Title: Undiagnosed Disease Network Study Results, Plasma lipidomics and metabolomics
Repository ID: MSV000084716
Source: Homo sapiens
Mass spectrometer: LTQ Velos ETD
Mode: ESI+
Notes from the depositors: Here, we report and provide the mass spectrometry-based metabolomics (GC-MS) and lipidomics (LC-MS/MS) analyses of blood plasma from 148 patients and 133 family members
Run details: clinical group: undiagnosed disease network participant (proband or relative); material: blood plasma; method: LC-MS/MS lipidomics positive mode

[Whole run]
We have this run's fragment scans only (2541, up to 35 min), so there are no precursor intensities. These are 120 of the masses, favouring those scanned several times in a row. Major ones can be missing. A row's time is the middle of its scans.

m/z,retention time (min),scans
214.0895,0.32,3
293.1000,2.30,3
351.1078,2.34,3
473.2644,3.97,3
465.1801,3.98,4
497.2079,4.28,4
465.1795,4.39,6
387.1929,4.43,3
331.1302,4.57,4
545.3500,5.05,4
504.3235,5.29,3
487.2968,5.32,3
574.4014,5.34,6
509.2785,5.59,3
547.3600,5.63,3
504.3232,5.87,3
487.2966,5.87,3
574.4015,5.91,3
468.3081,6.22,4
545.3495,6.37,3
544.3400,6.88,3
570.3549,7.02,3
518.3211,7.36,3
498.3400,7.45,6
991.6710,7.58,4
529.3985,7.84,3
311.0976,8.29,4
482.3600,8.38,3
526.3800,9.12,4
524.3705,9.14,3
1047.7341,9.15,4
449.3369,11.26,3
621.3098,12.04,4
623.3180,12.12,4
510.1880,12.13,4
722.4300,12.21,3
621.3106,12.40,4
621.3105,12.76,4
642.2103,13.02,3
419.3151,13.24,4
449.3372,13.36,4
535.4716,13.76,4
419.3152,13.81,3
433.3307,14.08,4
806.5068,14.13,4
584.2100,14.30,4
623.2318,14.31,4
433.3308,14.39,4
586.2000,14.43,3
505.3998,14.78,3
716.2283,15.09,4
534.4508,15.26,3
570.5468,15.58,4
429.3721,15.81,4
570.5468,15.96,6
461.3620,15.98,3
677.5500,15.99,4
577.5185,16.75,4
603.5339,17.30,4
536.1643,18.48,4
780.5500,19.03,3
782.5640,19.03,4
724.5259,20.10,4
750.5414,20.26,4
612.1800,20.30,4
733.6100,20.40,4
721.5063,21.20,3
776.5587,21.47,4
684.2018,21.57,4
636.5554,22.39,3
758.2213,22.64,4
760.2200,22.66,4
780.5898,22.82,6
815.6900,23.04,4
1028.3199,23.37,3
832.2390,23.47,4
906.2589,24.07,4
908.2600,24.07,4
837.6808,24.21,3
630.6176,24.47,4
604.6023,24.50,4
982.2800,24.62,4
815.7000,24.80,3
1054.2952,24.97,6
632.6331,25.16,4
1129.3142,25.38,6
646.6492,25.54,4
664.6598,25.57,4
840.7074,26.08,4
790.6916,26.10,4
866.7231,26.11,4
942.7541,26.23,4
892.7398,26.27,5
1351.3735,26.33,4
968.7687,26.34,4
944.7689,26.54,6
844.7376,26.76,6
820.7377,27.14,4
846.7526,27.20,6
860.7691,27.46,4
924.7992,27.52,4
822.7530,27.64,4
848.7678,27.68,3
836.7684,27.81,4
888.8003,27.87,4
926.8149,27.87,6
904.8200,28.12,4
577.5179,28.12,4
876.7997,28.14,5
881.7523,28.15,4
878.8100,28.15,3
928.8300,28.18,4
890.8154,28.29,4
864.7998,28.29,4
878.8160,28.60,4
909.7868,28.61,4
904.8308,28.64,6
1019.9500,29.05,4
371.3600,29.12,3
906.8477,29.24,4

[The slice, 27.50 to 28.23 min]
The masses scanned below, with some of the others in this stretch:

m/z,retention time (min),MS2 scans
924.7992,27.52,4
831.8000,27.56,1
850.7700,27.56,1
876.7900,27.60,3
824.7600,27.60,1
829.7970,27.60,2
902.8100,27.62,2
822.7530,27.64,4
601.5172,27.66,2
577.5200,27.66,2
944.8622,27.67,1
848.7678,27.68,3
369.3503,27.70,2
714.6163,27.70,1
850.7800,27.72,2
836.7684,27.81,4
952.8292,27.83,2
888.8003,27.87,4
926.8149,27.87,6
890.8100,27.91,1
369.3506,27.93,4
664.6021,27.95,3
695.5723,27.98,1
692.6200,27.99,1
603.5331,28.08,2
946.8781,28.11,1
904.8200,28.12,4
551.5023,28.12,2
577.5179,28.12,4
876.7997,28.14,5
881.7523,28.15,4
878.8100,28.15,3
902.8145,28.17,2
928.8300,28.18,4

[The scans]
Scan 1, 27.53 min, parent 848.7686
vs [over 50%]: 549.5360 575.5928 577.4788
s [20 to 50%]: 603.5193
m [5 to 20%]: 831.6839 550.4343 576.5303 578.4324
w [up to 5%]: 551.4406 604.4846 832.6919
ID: Ion formula probably C53H102NO6+.

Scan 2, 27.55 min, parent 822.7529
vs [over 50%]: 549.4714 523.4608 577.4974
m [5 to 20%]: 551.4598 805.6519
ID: Ion formula probably C51H100NO6+. This scan alone may not settle the call.

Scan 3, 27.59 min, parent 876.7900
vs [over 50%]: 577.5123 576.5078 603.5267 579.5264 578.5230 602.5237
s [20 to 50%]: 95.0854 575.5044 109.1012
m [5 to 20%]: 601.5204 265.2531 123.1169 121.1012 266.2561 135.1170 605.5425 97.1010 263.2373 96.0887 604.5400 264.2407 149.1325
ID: Ion formula probably C55H104NO6+. What was isolated is the M+2 isotope of that ion.

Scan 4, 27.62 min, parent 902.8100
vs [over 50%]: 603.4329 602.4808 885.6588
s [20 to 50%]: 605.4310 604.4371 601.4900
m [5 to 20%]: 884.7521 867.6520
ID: Ion formula probably C57H106NO6+. What was isolated is the M+2 isotope of that ion.

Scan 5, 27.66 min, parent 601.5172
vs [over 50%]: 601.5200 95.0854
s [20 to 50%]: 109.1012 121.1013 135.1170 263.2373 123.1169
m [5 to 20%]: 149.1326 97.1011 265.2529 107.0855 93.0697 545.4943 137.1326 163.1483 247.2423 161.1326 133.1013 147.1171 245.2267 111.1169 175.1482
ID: Ion C39H69O4+, likely [M+H-H2O]+ of C39H70O5; structure open. Estimated probability 0.85.
Assigned peaks: 601.5200 = C39H69O4+ (precursor); 545.4943 = C36H65O3+ (loss of C3H4O); 265.2529 = C18H33O+; 263.2373 = C18H31O+; 247.2423 = C18H31+; 245.2267 = C18H29+; 175.1482 = C13H19+; 163.1483 = C12H19+; 161.1326 = C12H17+; 149.1326 = C11H17+; 147.1171 = C11H15+; 137.1326 = C10H17+; 135.1170 = C10H15+; 133.1013 = C10H13+; 123.1169 = C9H15+; 121.1013 = C9H13+; 111.1169 = C8H15+; 109.1012 = C8H13+; 107.0855 = C8H11+; 97.1011 = C7H13+; 95.0854 = C7H11+; 93.0697 = C7H9+

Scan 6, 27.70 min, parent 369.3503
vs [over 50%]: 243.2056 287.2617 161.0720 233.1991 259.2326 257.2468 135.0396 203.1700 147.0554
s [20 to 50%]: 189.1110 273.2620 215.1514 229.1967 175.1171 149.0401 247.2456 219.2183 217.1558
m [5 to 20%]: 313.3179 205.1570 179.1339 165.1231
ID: The ion is C27H45+. This scan alone may not settle the call. Some main peaks are unassigned, so the spectrum may be mixed.

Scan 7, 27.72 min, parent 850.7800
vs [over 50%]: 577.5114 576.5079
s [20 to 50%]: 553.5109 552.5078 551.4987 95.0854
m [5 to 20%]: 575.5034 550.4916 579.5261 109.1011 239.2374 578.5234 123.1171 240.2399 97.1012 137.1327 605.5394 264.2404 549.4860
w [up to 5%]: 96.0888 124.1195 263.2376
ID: Small ions: 137.1327 C10H17+, 123.1171 C9H15+, 109.1011 C8H13+, 97.1012 C7H13+, 95.0854 C7H11+. No formula scored well. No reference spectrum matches.

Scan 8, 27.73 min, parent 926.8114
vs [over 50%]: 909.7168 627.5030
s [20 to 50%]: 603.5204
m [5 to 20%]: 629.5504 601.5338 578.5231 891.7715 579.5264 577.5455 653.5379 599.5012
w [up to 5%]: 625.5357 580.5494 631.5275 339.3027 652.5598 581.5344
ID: The ion is C59H106NO6+. What was isolated is the M+2 isotope of that ion.

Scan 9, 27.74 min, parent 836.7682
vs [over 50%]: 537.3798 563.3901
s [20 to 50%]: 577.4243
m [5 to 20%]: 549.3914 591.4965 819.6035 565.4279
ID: The ion is C52H102NO6+. This scan alone may not settle the call. Some main peaks are unassigned, so the spectrum may be mixed.

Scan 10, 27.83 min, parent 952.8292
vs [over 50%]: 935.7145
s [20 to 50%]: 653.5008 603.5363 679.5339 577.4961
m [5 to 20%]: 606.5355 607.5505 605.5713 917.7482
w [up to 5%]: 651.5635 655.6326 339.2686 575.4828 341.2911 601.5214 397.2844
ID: Ion formula probably C61H110NO6+. This scan alone may not settle the call. Some main peaks are unassigned, so the spectrum may be mixed.

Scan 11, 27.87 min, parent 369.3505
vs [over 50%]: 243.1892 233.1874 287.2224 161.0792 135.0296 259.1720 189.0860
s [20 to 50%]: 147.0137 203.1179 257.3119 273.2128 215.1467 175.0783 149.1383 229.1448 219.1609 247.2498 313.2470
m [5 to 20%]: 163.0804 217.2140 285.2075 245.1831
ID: The ion is C27H45+. This scan alone may not settle the call. Some main peaks are unassigned, so the spectrum may be mixed.

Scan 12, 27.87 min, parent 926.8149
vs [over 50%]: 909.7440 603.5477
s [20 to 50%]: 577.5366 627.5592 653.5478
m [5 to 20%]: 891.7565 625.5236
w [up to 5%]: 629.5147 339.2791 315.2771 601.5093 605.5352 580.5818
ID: Ion formula probably C59H108NO6+.

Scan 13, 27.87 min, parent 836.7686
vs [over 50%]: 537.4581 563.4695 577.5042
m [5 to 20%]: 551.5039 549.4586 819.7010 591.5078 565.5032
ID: Ion formula probably C52H102NO6+. Some main peaks are unassigned, so the spectrum may be mixed.

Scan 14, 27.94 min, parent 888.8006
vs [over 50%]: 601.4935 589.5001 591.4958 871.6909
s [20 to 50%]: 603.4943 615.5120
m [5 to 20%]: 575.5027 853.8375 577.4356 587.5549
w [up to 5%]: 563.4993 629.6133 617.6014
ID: The ion is C56H106NO6+. This scan alone may not settle the call. Some main peaks are unassigned, so the spectrum may be mixed.

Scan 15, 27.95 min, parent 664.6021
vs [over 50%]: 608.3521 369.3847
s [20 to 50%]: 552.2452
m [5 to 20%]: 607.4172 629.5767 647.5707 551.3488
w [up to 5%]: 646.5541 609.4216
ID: Ion formula probably C45H78NO2+. This scan alone may not settle the call. Some main peaks are unassigned, so the spectrum may be mixed.

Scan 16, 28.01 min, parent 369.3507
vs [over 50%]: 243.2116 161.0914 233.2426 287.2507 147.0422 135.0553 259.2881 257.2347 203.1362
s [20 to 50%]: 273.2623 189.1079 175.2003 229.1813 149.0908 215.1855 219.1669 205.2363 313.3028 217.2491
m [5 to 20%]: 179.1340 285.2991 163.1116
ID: Ion formula probably C27H45+. Some main peaks are unassigned, so the spectrum may be mixed.

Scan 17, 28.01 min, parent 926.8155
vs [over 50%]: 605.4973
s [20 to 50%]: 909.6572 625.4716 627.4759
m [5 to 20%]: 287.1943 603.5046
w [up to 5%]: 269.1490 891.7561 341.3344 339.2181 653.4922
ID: The ion is C59H108NO6+. This scan alone may not settle the call.

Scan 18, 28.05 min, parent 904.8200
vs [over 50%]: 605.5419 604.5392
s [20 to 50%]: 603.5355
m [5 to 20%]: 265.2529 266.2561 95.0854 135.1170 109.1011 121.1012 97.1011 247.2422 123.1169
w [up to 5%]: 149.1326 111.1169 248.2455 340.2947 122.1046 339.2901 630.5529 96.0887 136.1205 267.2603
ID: Ion formula probably C57H108NO6+. What was isolated is the M+2 isotope of that ion.

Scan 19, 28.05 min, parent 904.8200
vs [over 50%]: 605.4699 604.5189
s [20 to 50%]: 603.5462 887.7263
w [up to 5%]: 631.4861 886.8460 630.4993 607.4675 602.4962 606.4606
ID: Ion formula probably C57H108NO6+. What was isolated is the M+2 isotope of that ion.

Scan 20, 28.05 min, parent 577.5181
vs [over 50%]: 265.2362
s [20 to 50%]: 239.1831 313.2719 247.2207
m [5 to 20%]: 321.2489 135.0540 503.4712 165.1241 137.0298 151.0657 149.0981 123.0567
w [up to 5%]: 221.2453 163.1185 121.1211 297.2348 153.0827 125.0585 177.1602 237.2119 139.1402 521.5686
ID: The ion is C37H69O4+. This scan alone may not settle the call. Some main peaks are unassigned, so the spectrum may be mixed.

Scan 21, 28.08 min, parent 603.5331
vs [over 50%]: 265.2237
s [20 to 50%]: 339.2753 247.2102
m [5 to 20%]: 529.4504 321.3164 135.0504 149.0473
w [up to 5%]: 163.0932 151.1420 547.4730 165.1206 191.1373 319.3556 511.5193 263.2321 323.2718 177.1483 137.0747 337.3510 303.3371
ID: The ion is C39H71O4+. This scan alone may not settle the call. Some main peaks are unassigned, so the spectrum may be mixed.

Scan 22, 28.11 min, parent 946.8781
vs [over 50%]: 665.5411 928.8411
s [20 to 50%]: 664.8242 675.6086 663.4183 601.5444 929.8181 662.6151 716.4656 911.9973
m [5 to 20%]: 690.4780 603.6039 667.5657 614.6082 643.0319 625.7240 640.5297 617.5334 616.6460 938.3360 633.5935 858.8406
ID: Ion formula probably C60H116NO6+.

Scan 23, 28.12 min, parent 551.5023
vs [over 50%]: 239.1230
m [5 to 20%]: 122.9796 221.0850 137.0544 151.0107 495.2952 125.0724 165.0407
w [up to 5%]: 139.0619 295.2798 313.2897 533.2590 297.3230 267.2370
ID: The ion is C35H67O4+. This scan alone may not settle the call. Some main peaks are unassigned, so the spectrum may be mixed.

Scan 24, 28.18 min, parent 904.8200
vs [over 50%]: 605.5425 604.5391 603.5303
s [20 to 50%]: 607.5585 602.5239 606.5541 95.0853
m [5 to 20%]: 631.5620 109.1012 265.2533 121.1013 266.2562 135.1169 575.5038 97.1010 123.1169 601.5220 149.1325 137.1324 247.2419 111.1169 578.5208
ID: Ion formula probably C57H108NO6+. What was isolated is the M+2 isotope of that ion.

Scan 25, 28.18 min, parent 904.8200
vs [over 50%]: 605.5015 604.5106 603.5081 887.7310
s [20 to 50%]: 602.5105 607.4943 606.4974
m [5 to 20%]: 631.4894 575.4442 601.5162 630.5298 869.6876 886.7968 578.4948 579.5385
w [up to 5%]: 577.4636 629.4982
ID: The ion is C57H108NO6+. What was isolated is the M+2 isotope of that ion.

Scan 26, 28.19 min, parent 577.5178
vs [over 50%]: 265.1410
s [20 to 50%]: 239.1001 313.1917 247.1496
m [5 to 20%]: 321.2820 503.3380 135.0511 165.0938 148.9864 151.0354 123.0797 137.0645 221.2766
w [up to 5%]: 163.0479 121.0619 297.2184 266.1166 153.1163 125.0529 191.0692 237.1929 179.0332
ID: The ion is C37H69O4+. This scan alone may not settle the call.

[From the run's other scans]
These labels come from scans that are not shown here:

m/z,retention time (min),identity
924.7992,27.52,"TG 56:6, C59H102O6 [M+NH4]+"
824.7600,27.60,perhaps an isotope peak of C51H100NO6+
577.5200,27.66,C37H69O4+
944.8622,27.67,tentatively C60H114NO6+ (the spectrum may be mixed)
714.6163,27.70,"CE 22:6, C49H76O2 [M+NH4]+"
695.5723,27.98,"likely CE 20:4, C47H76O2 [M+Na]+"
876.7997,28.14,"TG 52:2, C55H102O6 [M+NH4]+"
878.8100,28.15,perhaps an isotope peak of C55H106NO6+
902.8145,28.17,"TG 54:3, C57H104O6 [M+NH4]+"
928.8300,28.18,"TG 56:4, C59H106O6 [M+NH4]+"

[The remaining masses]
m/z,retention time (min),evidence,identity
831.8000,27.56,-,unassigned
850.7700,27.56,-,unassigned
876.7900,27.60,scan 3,perhaps an isotope peak of C55H104NO6+
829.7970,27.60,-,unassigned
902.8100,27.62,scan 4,perhaps an isotope peak of C57H106NO6+
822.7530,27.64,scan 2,tentatively C51H100NO6+
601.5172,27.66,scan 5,probably C39H70O5 [M+H-H2O]+
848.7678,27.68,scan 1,tentatively C53H102NO6+
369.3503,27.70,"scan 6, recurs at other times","probably C27H45+ (the spectrum may be mixed) (perhaps background, or a peak's tail)"
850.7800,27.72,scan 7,unassigned
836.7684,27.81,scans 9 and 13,probably C52H102NO6+ (the spectrum may be mixed)
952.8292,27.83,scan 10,tentatively C61H110NO6+ (the spectrum may be mixed)
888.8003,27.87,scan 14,probably C56H106NO6+ (the spectrum may be mixed)
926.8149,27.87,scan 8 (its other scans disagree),perhaps an isotope peak of C59H106NO6+
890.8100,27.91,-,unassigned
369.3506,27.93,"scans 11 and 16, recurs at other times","probably C27H45+ (the spectrum may be mixed) (perhaps background, or a peak's tail)"
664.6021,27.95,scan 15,tentatively C45H78NO2+ (the spectrum may be mixed)
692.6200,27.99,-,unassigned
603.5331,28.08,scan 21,probably C39H71O4+ (the spectrum may be mixed)
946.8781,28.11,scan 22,tentatively C60H116NO6+
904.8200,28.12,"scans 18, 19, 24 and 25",perhaps an isotope peak of C57H108NO6+
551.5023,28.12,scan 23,probably C35H67O4+ (the spectrum may be mixed)
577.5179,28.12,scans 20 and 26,probably C37H69O4+ (the spectrum may be mixed)
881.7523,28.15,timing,probably [M+Na]+ of the molecule that gives 876.7997 (TG 52:2)

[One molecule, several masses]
- At 28.14 min, 2 masses probably come from one molecule, TG 52:2 (C55H102O6): 876.7997 [M+NH4]+ and 881.7523 [M+Na]+.